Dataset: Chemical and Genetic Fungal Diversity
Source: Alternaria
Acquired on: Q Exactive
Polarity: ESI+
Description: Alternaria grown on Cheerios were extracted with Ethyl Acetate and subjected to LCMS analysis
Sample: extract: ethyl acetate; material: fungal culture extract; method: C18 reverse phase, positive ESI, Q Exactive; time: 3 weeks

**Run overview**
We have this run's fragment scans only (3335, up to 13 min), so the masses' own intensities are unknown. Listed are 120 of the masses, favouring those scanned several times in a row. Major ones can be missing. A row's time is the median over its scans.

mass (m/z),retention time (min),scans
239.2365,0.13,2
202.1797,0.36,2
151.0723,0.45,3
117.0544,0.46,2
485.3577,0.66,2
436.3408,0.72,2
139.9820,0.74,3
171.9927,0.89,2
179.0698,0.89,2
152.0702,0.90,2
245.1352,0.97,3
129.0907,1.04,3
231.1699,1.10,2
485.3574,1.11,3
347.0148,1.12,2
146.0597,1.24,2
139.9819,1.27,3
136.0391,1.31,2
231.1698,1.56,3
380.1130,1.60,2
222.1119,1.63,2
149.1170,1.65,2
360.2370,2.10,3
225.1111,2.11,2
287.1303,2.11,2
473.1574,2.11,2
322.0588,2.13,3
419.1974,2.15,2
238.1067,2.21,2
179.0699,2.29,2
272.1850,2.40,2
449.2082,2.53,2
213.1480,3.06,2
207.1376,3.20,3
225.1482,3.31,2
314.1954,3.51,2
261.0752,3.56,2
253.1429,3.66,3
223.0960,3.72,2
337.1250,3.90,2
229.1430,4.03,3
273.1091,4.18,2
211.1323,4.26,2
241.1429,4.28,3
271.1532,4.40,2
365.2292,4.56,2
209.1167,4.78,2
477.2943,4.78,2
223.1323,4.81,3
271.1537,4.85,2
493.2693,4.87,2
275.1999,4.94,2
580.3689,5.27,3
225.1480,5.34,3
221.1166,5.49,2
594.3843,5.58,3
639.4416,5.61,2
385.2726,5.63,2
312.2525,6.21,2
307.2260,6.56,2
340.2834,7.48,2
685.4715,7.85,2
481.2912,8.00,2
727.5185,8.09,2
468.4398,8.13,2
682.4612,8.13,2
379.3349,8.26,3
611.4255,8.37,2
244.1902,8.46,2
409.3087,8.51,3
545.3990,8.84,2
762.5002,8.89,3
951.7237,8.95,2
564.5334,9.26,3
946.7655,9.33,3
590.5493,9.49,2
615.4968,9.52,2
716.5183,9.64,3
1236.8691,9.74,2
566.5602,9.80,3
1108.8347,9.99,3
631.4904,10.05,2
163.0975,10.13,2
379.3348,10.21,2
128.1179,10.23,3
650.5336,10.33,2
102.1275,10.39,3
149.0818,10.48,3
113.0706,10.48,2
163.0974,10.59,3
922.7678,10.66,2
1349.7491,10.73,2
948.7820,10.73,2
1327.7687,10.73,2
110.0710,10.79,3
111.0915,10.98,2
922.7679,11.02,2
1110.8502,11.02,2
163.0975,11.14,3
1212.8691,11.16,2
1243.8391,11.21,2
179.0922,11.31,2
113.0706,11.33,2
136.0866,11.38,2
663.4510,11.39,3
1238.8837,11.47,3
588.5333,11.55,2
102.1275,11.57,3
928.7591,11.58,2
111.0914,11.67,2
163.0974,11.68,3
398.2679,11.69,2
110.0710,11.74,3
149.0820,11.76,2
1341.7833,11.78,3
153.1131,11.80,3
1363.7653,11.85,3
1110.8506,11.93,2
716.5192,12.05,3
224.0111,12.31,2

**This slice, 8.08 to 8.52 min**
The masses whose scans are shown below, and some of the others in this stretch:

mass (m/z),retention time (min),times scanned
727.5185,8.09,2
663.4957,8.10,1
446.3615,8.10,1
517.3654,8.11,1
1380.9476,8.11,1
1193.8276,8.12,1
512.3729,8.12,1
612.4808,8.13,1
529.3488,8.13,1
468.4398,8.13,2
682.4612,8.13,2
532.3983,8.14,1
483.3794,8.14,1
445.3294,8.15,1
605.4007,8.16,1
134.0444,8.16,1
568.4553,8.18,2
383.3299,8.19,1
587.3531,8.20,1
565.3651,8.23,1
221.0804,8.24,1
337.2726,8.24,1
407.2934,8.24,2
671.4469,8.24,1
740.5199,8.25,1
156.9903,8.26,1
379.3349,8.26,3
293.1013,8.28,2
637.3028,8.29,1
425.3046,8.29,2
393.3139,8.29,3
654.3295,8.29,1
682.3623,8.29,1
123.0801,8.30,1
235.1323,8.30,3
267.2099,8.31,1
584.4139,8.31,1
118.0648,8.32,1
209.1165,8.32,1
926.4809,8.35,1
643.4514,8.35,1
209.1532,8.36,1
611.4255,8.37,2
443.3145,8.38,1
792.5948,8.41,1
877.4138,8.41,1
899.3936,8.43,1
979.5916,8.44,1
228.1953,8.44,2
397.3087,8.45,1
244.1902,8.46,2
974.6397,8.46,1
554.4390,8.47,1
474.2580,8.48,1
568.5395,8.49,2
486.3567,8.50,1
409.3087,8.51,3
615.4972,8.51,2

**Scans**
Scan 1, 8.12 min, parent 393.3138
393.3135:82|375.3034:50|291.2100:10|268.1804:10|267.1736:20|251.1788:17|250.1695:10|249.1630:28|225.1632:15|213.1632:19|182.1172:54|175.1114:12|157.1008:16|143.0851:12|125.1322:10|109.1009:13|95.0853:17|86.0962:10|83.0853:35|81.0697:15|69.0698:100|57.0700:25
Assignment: The ion is C28H41O+. Confidence 0.96. Likely class: Steroids and steroid derivatives.
Fragment ions:
57.0700 C4H9+
69.0698 C5H9+
81.0697 C6H9+
83.0853 C6H11+
95.0853 C7H11+
109.1009 C8H13+
125.1322 C9H17+
143.0851 C11H11+
157.1008 C12H13+
175.1114 C12H15O+
213.1632 C16H21+ (C12H20O lost)
225.1632 C17H21+ (C11H20O lost)
249.1630 C19H21+ (C9H20O lost)
251.1788 C19H23+ (C9H18O lost)
267.1736 C19H23O+ (C9H18 lost)
291.2100 C22H27+ (C6H14O lost)
375.3034 C28H39+ (H2O lost)
393.3135 C28H41O+ (precursor)

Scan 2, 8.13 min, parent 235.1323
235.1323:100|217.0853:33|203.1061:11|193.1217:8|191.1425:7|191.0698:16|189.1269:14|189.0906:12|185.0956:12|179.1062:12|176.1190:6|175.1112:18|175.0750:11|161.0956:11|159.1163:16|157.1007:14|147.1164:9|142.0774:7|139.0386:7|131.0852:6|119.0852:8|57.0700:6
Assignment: C14H19O3+; most likely C14H18O3 as [M+H]+. No structure assigned. Confidence 0.89. Likely class: Pyrans.
Ranked candidates for C14H18O3 [M+H]+:
Phomenin B, CC=C(C)C=C(C)c1cc(OC)c(C)c(=O)o1 (0.28)
CC=C(C)C=C(C)c1oc(=O)cc(OC)c1C (0.14)
CCC=C(C)C=Cc1cc(OC)c(C)c(=O)o1 (0.04)
other (0.54)
Fragment ions:
57.0700 C4H9+ (C10H10O3 lost)
119.0852 C9H11+ (C5H8O3 lost)
131.0852 C10H11+ (C4H8O3 lost)
139.0386 C7H7O3+ (C7H12 lost)
142.0774 C11H10+•
147.1164 C11H15+ (C3H4O3 lost)
157.1007 C12H13+ (C2H6O3 lost)
159.1163 C12H15+ (C2H4O3 lost)
161.0956 C11H13O+ (C3H6O2 lost)
175.0750 C11H11O2+ (C3H8O lost)
175.1112 C12H15O+ (C2H4O2 lost)
176.1190 C12H16O+•
179.1062 C11H15O2+ (C3H4O lost)
185.0956 C13H13O+
189.0906 C12H13O2+ (C2H6O lost)
189.1269 C13H17O+ (CH2O2 lost)
191.0698 C11H11O3+ (C3H8 lost)
191.1425 C13H19O+ (CO2 lost)
193.1217 C12H17O2+ (C2H2O lost)
203.1061 C13H15O2+ (CH4O lost)
235.1323 C14H19O3+ (precursor)

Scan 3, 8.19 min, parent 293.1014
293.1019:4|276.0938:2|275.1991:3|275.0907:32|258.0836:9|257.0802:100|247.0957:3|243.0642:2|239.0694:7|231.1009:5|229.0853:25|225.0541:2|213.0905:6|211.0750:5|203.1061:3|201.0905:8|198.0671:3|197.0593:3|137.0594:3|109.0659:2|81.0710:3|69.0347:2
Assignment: Neutral formula C15H16O6 ([M+H]+); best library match Altenuene, SMILES COc1cc(O)c2c(c1)C1=CC(O)C(O)CC1(C)OC2=O. Belongs to Organoheterocyclic compounds > Benzopyrans.
Fragment ions:
197.0593 C13H9O2+
201.0905 C13H13O2+ (C2H4O4 lost)
203.1061 C13H15O2+ (C2H2O4 lost)
211.0750 C14H11O2+
213.0905 C14H13O2+ (CH4O4 lost)
225.0541 C14H9O3+
229.0853 C14H13O3+ (CH2O2 + H2O lost)
231.1009 C14H15O3+ (CH2O3 lost)
239.0694 C15H11O3+ (3 H2O lost)
257.0802 C15H13O4+ (2 H2O lost)
275.0907 C15H15O5+ (H2O lost)
293.1019 C15H17O6+ (precursor)

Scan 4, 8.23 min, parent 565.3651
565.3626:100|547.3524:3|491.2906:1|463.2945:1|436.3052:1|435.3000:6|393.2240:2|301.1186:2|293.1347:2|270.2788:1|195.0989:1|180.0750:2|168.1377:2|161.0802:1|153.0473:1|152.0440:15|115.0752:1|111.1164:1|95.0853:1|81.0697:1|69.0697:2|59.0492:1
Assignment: Tentative composition C29H54N2NaO5S+. This scan alone may not settle the call. Confidence 0.65.
Ranked candidates for C29H54N2O5S [M+Na]+:
CCCCCCCCC=CCCCCCCCC(=O)SCCNC(=O)CCNC(=O)C(O)C(C)(C)CO (in silico) (0.09)
CCCCCCCCC=CCCCCCCCC(=O)NCCSC(=O)CCNC(=O)C(O)C(C)(C)CO (0.03)
other (0.88)
Fragment ions:
59.0492 C3H7O+
69.0697 C5H9+
81.0697 C6H9+
95.0853 C7H11+
111.1164 C8H15+
115.0752 C6H11O2+
161.0802 C7H13O4+
168.1377 C10H18NO+
195.0989 C9H16NaO3+
270.2788 C17H36NO+
435.3000 C23H44N2NaO2S+ (C6H10O3 lost)
463.2945 C24H44N2NaO3S+ (C5H10O2 lost)
491.2906 C25H44N2NaO4S+ (C4H10O lost)
547.3524 C29H52N2NaO4S+ (H2O lost)
565.3626 C29H54N2NaO5S+ (precursor)

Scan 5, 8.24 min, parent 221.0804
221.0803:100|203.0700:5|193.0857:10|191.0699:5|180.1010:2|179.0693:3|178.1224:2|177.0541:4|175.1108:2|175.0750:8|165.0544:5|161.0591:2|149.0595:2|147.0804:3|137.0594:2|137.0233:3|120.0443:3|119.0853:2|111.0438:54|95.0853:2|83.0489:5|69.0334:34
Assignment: The ion is C12H13O4+. Confidence 0.99.
Fragment ions:
69.0334 C4H5O+ (C8H8O3 lost)
83.0489 C5H7O+ (C7H6O3 lost)
111.0438 C6H7O2+ (C6H6O2 lost)
119.0853 C9H11+ (C3H2O4 lost)
137.0233 C7H5O3+ (C5H8O lost)
147.0804 C10H11O+ (C2H2O3 lost)
149.0595 C9H9O2+ (C3H4O2 lost)
161.0591 C10H9O2+ (C2H4O2 lost)
165.0544 C9H9O3+ (C3H4O lost)
175.0750 C11H11O2+ (CH2O2 lost)
177.0541 C10H9O3+ (C2H4O lost)
179.0693 C10H11O3+ (C2H2O lost)
191.0699 C11H11O3+ (CH2O lost)
193.0857 C11H13O3+ (CO lost)
203.0700 C12H11O3+ (H2O lost)
221.0803 C12H13O4+ (precursor)

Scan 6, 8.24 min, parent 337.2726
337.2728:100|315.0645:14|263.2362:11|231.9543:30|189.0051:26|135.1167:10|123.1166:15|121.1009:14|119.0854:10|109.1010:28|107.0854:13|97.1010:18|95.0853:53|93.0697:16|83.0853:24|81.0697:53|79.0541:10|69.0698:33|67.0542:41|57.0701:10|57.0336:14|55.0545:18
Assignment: A weak lead: MG 18:2, C21H38O4, [M+H-H2O]+. Confidence 0.68.
Fragment ions:
55.0545 C4H7+
57.0336 C3H5O+
57.0701 C4H9+
67.0542 C5H7+
69.0698 C5H9+
79.0541 C6H7+
81.0697 C6H9+
83.0853 C6H11+
93.0697 C7H9+
95.0853 C7H11+
97.1010 C7H13+
107.0854 C8H11+
109.1010 C8H13+
119.0854 C9H11+
121.1009 C9H13+
123.1166 C9H15+
135.1167 C10H15+
263.2362 C18H31O+ (C3H6O2 lost)
337.2728 C21H37O3+ (precursor)

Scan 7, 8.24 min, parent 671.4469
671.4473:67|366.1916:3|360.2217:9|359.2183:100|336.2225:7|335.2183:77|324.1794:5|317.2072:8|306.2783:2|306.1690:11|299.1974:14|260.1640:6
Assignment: Tentative composition C38H64NaO8+. This scan alone may not settle the call. Confidence 0.76.
Fragment ions:
299.1974 C18H28NaO2+
317.2072 C18H30NaO3+
335.2183 C18H32NaO4+
359.2183 C20H32NaO4+
671.4473 C38H64NaO8+ (precursor)

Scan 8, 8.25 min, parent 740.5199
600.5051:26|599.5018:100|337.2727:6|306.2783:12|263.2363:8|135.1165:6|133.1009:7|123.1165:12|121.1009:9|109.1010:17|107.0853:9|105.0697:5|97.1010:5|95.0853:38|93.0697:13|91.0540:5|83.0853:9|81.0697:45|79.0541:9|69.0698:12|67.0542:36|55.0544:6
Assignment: Fragments are those of a phosphatidylethanolamine. Mass fits PE 36:4, C41H74NO8P, as [M+H]+. Sum composition; the individual chains are not resolved.
Fragment ions:
55.0544 C4H7+
67.0542 C5H7+
69.0698 C5H9+
79.0541 C6H7+
81.0697 C6H9+
83.0853 C6H11+
91.0540 C7H7+
93.0697 C7H9+
95.0853 C7H11+
97.1010 C7H13+
105.0697 C8H9+
107.0853 C8H11+
109.1010 C8H13+
121.1009 C9H13+
123.1165 C9H15+
133.1009 C10H13+
135.1165 C10H15+
263.2363 C18H31O+
306.2783 C20H36NO+
337.2727 C21H37O3+
599.5018 C39H67O4+ (C2H8NO4P lost)

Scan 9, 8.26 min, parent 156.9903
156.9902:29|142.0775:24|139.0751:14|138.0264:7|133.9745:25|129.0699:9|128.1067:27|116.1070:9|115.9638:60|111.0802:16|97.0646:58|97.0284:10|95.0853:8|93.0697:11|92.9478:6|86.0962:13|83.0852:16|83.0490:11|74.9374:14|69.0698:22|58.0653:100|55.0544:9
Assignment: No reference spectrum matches. No formula scored well.

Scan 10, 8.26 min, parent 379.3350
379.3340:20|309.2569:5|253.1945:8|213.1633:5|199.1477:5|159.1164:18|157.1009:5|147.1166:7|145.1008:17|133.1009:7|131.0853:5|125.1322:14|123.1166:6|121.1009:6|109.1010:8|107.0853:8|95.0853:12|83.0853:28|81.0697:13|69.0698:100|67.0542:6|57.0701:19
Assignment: The ion is C28H43+. Confidence 1.00. Likely class: Steroids and steroid derivatives.
Ranked candidates:
Ergosterol, CC(C)C(C)C=CC(C)C1CCC2C3=CC=C4CC(O)CCC4(C)C3CCC21C as [M+H-H2O]+ (0.26)
CC(C)C(C)C=CC(C)C1CCC2C3C(O)C=C4CC(O)CCC4(C)C3CCC12C as [M+H-2H2O]+ (0.08)
CC1=C(C=CC2=CCCC3(C)C2CCC3C(C)C=CC(C)C(C)C)CC(O)CC1 as [M+H-H2O]+ (0.04)
ergosta-7,22-diene-3beta,6beta-diol, CC(C)C(C)C=CC(C)C1CCC2C3=CC(O)C4CC(O)CCC4(C)C3CCC21C as [M+H-2H2O]+ (0.03)
other (0.59)
Fragment ions:
57.0701 C4H9+
67.0542 C5H7+
69.0698 C5H9+
81.0697 C6H9+
83.0853 C6H11+
95.0853 C7H11+
107.0853 C8H11+
109.1010 C8H13+
121.1009 C9H13+
123.1166 C9H15+
125.1322 C9H17+
131.0853 C10H11+
133.1009 C10H13+
145.1008 C11H13+
147.1166 C11H15+
157.1009 C12H13+
159.1164 C12H15+
199.1477 C15H19+ (C13H24 lost)
213.1633 C16H21+ (C12H22 lost)
253.1945 C19H25+ (C9H18 lost)
309.2569 C23H33+ (C5H10 lost)
379.3340 C28H43+ (precursor)

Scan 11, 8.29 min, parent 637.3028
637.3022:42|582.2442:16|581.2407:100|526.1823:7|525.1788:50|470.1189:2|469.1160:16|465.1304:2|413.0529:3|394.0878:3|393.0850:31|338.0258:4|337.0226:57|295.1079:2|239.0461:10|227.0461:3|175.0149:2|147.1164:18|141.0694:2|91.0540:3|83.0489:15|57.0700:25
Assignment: Tentative composition C33H51O8P2+. Confidence 0.58.
Ranked candidates for C33H50O8P2 [M+H]+:
CC(C)(C)c1ccc(OP2(=O)OCC3(CO2)COP(=O)(Oc2ccc(C(C)(C)C)cc2C(C)(C)C)OC3)c(C(C)(C)C)c1 (0.47)
other (0.53)
Fragment ions:
57.0700 C4H9+
83.0489 C5H7O+
147.1164 C11H15+
239.0461 C11H12O4P+
337.0226 C11H15O8P2+
393.0850 C15H23O8P2+
469.1160 C21H27O8P2+ (C12H24 lost)
525.1788 C25H35O8P2+ (C8H16 lost)
581.2407 C29H43O8P2+ (C4H8 lost)
637.3022 C33H51O8P2+ (precursor)

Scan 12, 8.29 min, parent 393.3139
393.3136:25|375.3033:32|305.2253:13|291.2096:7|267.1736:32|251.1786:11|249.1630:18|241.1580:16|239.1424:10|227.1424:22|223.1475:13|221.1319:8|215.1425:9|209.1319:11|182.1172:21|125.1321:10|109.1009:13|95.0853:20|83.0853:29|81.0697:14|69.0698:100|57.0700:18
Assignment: The ion is C28H41O+. Confidence 0.96. Likely class: Steroids and steroid derivatives.
Fragment ions:
57.0700 C4H9+
69.0698 C5H9+
81.0697 C6H9+
83.0853 C6H11+
95.0853 C7H11+
109.1009 C8H13+
125.1321 C9H17+
209.1319 C16H17+ (C12H24O lost)
215.1425 C15H19O+ (C13H22 lost)
221.1319 C17H17+ (C11H24O lost)
223.1475 C17H19+ (C11H22O lost)
227.1424 C16H19O+ (C12H22 lost)
239.1424 C17H19O+ (C11H22 lost)
241.1580 C17H21O+ (C11H20 lost)
249.1630 C19H21+ (C9H20O lost)
251.1786 C19H23+ (C9H18O lost)
267.1736 C19H23O+ (C9H18 lost)
291.2096 C22H27+ (C6H14O lost)
305.2253 C23H29+ (C5H12O lost)
375.3033 C28H39+ (H2O lost)
393.3136 C28H41O+ (precursor)

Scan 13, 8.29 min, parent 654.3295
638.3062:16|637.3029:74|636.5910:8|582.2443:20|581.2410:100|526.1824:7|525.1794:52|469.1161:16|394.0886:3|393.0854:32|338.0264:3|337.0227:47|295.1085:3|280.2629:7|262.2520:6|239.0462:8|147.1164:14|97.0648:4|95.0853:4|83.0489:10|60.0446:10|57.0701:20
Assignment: [M+NH4]+ of C33H50O8P2; best candidate, uncertain: CC(C)(C)c1ccc(OP2(=O)OCC3(CO2)COP(=O)(Oc2ccc(C(C)(C)C)cc2C(C)(C)C)OC3)c(C(C)(C)C)c1. Confidence 0.63.
Ranked candidates for C33H50O8P2 [M+NH4]+:
CC(C)(C)c1ccc(OP2(=O)OCC3(CO2)COP(=O)(Oc2ccc(C(C)(C)C)cc2C(C)(C)C)OC3)c(C(C)(C)C)c1 (0.63)
other (0.37)
Fragment ions:
57.0701 C4H9+
83.0489 C5H7O+
147.1164 C11H15+
239.0462 C11H12O4P+
262.2520 C18H32N+
280.2629 C18H34NO+
337.0227 C11H15O8P2+
393.0854 C15H23O8P2+
469.1161 C21H27O8P2+ (C12H27N lost)
525.1794 C25H35O8P2+ (C8H19N lost)
581.2410 C29H43O8P2+ (C4H11N lost)
637.3029 C33H51O8P2+ (NH3 lost)

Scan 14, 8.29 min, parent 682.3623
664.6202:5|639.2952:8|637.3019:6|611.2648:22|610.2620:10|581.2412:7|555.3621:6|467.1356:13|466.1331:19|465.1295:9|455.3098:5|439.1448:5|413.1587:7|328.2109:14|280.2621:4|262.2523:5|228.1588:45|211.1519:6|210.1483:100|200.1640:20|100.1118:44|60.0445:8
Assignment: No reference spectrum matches. No formula scored well. By mass alone: 100.1118 C6H14N+, 60.0445 C2H6NO+.

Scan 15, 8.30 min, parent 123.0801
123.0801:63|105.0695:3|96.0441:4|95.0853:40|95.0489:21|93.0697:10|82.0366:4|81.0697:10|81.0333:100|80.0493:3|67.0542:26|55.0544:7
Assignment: The ion is C8H11O+. Confidence 1.00.
Fragment ions:
55.0544 C4H7+ (C4H4O lost)
67.0542 C5H7+ (C3H4O lost)
81.0333 C5H5O+ (C3H6 lost)
81.0697 C6H9+ (C2H2O lost)
93.0697 C7H9+ (CH2O lost)
95.0489 C6H7O+ (C2H4 lost)
95.0853 C7H11+ (CO lost)
123.0801 C8H11O+ (precursor)

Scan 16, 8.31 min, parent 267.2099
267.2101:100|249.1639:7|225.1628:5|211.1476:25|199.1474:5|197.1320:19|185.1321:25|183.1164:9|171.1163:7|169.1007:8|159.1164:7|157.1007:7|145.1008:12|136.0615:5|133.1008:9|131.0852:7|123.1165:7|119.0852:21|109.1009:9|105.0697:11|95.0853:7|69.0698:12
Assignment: The ion is C20H27+. Confidence 1.00.
Fragment ions:
69.0698 C5H9+ (C15H18 lost)
95.0853 C7H11+ (C13H16 lost)
105.0697 C8H9+ (C12H18 lost)
109.1009 C8H13+ (C12H14 lost)
119.0852 C9H11+ (C11H16 lost)
123.1165 C9H15+ (C11H12 lost)
131.0852 C10H11+ (C10H16 lost)
133.1008 C10H13+ (C10H14 lost)
145.1008 C11H13+ (C9H14 lost)
157.1007 C12H13+ (C8H14 lost)
159.1164 C12H15+ (C8H12 lost)
169.1007 C13H13+ (C7H14 lost)
171.1163 C13H15+ (C7H12 lost)
183.1164 C14H15+ (C6H12 lost)
185.1321 C14H17+ (C6H10 lost)
197.1320 C15H17+ (C5H10 lost)
199.1474 C15H19+ (C5H8 lost)
211.1476 C16H19+ (C4H8 lost)
225.1628 C17H21+ (C3H6 lost)
267.2101 C20H27+ (precursor)

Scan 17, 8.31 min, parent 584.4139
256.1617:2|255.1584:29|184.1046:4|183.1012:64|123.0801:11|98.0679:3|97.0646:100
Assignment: Tentative composition C32H58NO8+. Confidence 0.51.
Fragment ions:
97.0646 C6H9O+
123.0801 C8H11O+
183.1012 C10H15O3+
255.1584 C14H23O4+

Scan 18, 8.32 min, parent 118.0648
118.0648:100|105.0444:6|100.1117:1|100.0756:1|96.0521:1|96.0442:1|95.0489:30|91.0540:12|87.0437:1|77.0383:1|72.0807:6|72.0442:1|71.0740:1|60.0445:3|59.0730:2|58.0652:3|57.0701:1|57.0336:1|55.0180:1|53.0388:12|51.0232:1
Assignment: The ion is C8H8N+.

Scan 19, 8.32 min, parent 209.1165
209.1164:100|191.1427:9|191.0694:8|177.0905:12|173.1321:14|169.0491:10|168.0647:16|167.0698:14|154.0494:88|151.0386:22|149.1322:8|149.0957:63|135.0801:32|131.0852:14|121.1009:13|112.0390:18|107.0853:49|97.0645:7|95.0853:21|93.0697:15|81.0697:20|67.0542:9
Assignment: The ion is C12H17O3+. Confidence 1.00.
Fragment ions:
67.0542 C5H7+ (C7H10O3 lost)
81.0697 C6H9+ (C6H8O3 lost)
93.0697 C7H9+ (C5H8O3 lost)
95.0853 C7H11+ (C5H6O3 lost)
97.0645 C6H9O+ (C6H8O2 lost)
107.0853 C8H11+ (C4H6O3 lost)
121.1009 C9H13+ (C3H4O3 lost)
131.0852 C10H11+ (C2H6O3 lost)
135.0801 C9H11O+ (C3H6O2 lost)
149.0957 C10H13O+ (C2H4O2 lost)
151.0386 C8H7O3+ (C4H10 lost)
167.0698 C9H11O3+ (C3H6 lost)
177.0905 C11H13O2+ (CH4O lost)
209.1164 C12H17O3+ (precursor)

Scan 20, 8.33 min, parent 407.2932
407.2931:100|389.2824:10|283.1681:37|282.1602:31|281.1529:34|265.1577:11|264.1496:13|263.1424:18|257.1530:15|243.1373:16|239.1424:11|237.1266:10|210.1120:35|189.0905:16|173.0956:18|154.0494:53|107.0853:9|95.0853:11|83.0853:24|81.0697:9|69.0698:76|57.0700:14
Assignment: C28H39O2+; most likely C28H38O2 as [M+H]+. No structure assigned. Confidence 0.80.
Fragment ions:
57.0700 C4H9+
69.0698 C5H9+
81.0697 C6H9+
83.0853 C6H11+
95.0853 C7H11+
107.0853 C8H11+
173.0956 C12H13O+
189.0905 C12H13O2+
237.1266 C17H17O+ (C11H22O lost)
239.1424 C17H19O+ (C11H20O lost)
243.1373 C16H19O2+ (C12H20 lost)
257.1530 C17H21O2+ (C11H18 lost)
263.1424 C19H19O+ (C9H20O lost)
264.1496 C19H20O+•
265.1577 C19H21O+ (C9H18O lost)
281.1529 C19H21O2+ (C9H18 lost)
282.1602 C19H22O2+•
283.1681 C19H23O2+ (C9H16 lost)
389.2824 C28H37O+ (H2O lost)
407.2931 C28H39O2+ (precursor)

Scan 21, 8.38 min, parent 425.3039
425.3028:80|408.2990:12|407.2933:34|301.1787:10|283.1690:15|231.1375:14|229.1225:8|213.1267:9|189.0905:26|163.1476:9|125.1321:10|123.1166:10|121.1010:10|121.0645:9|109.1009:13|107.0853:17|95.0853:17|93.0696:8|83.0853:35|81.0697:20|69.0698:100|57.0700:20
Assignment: The ion is C28H41O3+. Confidence 1.00.
Fragment ions:
57.0700 C4H9+
69.0698 C5H9+
81.0697 C6H9+
83.0853 C6H11+
93.0696 C7H9+
95.0853 C7H11+
107.0853 C8H11+
109.1009 C8H13+
121.0645 C8H9O+
121.1010 C9H13+
123.1166 C9H15+
125.1321 C9H17+
163.1476 C12H19+
189.0905 C12H13O2+
213.1267 C15H17O+
229.1225 C15H17O2+ (C13H24O lost)
231.1375 C15H19O2+ (C13H22O lost)
283.1690 C19H23O2+ (C9H18O lost)
301.1787 C19H25O3+ (C9H16 lost)
407.2933 C28H39O2+ (H2O lost)
425.3028 C28H41O3+ (precursor)

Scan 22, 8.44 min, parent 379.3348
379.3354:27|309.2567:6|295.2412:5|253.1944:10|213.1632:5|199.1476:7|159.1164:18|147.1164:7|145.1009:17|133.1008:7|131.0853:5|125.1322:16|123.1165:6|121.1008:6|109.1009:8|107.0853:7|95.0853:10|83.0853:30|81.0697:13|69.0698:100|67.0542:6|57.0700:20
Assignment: The ion is C28H43+. Confidence 1.00. Likely class: Steroids and steroid derivatives.
Ranked candidates:
Ergosterol, CC(C)C(C)C=CC(C)C1CCC2C3=CC=C4CC(O)CCC4(C)C3CCC21C as [M+H-H2O]+ (0.26)
CC(C)C(C)C=CC(C)C1CCC2C3C(O)C=C4CC(O)CCC4(C)C3CCC12C as [M+H-2H2O]+ (0.08)
CC1=C(C=CC2=CCCC3(C)C2CCC3C(C)C=CC(C)C(C)C)CC(O)CC1 as [M+H-H2O]+ (0.04)
ergosta-7,22-diene-3beta,6beta-diol, CC(C)C(C)C=CC(C)C1CCC2C3=CC(O)C4CC(O)CCC4(C)C3CCC21C as [M+H-2H2O]+ (0.03)
other (0.59)
Fragment ions:
57.0700 C4H9+
67.0542 C5H7+
69.0698 C5H9+
81.0697 C6H9+
83.0853 C6H11+
95.0853 C7H11+
107.0853 C8H11+
109.1009 C8H13+
121.1008 C9H13+
123.1165 C9H15+
125.1322 C9H17+
131.0853 C10H11+
133.1008 C10H13+
145.1009 C11H13+
147.1164 C11H15+
159.1164 C12H15+
199.1476 C15H19+ (C13H24 lost)
213.1632 C16H21+ (C12H22 lost)
253.1944 C19H25+ (C9H18 lost)
295.2412 C22H31+ (C6H12 lost)
309.2567 C23H33+ (C5H10 lost)
379.3354 C28H43+ (precursor)

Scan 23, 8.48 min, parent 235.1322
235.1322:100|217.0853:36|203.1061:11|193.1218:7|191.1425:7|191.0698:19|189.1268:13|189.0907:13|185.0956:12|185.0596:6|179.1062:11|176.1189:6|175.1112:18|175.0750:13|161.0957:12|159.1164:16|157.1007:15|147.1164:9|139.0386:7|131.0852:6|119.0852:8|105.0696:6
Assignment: C14H19O3+; most likely C14H18O3 as [M+H]+. No structure assigned. Confidence 0.89. Likely class: Pyrans.
Ranked candidates for C14H18O3 [M+H]+:
Phomenin B, CC=C(C)C=C(C)c1cc(OC)c(C)c(=O)o1 (0.28)
CC=C(C)C=C(C)c1oc(=O)cc(OC)c1C (0.14)
CCC=C(C)C=Cc1cc(OC)c(C)c(=O)o1 (0.04)
other (0.54)
Fragment ions:
105.0696 C8H9+ (C6H10O3 lost)
119.0852 C9H11+ (C5H8O3 lost)
131.0852 C10H11+ (C4H8O3 lost)
139.0386 C7H7O3+ (C7H12 lost)
147.1164 C11H15+ (C3H4O3 lost)
157.1007 C12H13+ (C2H6O3 lost)
159.1164 C12H15+ (C2H4O3 lost)
161.0957 C11H13O+ (C3H6O2 lost)
175.0750 C11H11O2+ (C3H8O lost)
175.1112 C12H15O+ (C2H4O2 lost)
176.1189 C12H16O+•
179.1062 C11H15O2+ (C3H4O lost)
185.0956 C13H13O+
189.0907 C12H13O2+ (C2H6O lost)
189.1268 C13H17O+ (CH2O2 lost)
191.0698 C11H11O3+ (C3H8 lost)
191.1425 C13H19O+ (CO2 lost)
193.1218 C12H17O2+ (C2H2O lost)
203.1061 C13H15O2+ (CH4O lost)
235.1322 C14H19O3+ (precursor)

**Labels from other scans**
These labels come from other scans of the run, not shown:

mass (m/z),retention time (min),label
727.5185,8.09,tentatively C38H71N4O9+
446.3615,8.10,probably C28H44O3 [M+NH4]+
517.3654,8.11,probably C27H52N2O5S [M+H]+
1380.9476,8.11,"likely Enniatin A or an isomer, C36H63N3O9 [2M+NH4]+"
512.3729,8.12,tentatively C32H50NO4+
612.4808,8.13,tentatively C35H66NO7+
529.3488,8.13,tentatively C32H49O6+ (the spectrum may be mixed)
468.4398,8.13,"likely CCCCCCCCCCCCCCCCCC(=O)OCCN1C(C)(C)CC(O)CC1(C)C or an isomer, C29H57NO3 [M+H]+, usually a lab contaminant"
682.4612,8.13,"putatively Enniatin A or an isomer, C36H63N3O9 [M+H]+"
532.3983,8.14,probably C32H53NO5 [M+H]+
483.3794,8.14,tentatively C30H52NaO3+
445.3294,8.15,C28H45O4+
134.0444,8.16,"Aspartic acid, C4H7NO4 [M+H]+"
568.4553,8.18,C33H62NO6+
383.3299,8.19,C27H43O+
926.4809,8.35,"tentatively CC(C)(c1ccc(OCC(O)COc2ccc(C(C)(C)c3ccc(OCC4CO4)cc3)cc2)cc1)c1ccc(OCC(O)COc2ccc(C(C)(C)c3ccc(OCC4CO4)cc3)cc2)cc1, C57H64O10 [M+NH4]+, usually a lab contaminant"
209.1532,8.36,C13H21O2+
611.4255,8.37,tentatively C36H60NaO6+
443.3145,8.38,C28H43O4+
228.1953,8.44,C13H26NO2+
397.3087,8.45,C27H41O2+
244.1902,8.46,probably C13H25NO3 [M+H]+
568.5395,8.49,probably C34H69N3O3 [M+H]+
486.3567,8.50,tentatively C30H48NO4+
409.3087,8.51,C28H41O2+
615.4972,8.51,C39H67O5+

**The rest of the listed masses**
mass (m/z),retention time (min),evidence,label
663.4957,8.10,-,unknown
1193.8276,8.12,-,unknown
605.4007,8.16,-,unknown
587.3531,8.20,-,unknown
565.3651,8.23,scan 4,tentatively C29H54N2NaO5S+
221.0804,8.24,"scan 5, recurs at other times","C12H13O4+ (perhaps background, or a peak's tail)"
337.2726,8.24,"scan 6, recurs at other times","tentatively MG 18:2, C21H38O4 [M+H-H2O]+ (perhaps background, or a peak's tail)"
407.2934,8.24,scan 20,probably C28H38O2 [M+H]+
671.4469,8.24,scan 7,tentatively C38H64NaO8+
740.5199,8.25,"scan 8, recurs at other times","PE 36:4, C41H74NO8P [M+H]+ (perhaps background, or a peak's tail)"
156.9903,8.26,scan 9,unknown
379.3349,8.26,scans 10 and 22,C28H43+
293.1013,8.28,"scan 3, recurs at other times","putatively Altenuene, C15H16O6 [M+H]+ (perhaps background, or a peak's tail)"
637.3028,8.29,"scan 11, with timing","probably [M+H]+ of the molecule that gives 654.3295 (C33H50O8P2), usually a lab contaminant"
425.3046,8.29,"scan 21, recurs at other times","C28H41O3+ (perhaps background, or a peak's tail)"
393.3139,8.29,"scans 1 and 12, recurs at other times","C28H41O+ (perhaps background, or a peak's tail)"
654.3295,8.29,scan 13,"tentatively CC(C)(C)c1ccc(OP2(=O)OCC3(CO2)COP(=O)(Oc2ccc(C(C)(C)C)cc2C(C)(C)C)OC3)c(C(C)(C)C)c1, C33H50O8P2 [M+NH4]+, usually a lab contaminant"
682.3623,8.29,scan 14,unknown
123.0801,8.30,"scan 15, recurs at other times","C8H11O+ (perhaps background, or a peak's tail)"
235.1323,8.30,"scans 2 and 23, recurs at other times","probably C14H18O3 [M+H]+ (perhaps background, or a peak's tail)"
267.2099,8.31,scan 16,C20H27+
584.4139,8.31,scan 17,tentatively C32H58NO8+
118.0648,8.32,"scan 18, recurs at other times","probably C8H8N+ (perhaps background, or a peak's tail)"
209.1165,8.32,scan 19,C12H17O3+
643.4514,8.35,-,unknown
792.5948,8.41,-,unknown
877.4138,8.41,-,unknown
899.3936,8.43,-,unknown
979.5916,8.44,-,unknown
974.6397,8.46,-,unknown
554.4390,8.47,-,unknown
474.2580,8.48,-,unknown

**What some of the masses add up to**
- At 8.29 min, 2 masses probably come from one molecule, tentatively CC(C)(C)c1ccc(OP2(=O)OCC3(CO2)COP(=O)(Oc2ccc(C(C)(C)C)cc2C(C)(C)C)OC3)c(C(C)(C)C)c1 (C33H50O8P2), usually a lab contaminant: 654.3295 [M+NH4]+ and 637.3028 [M+H]+.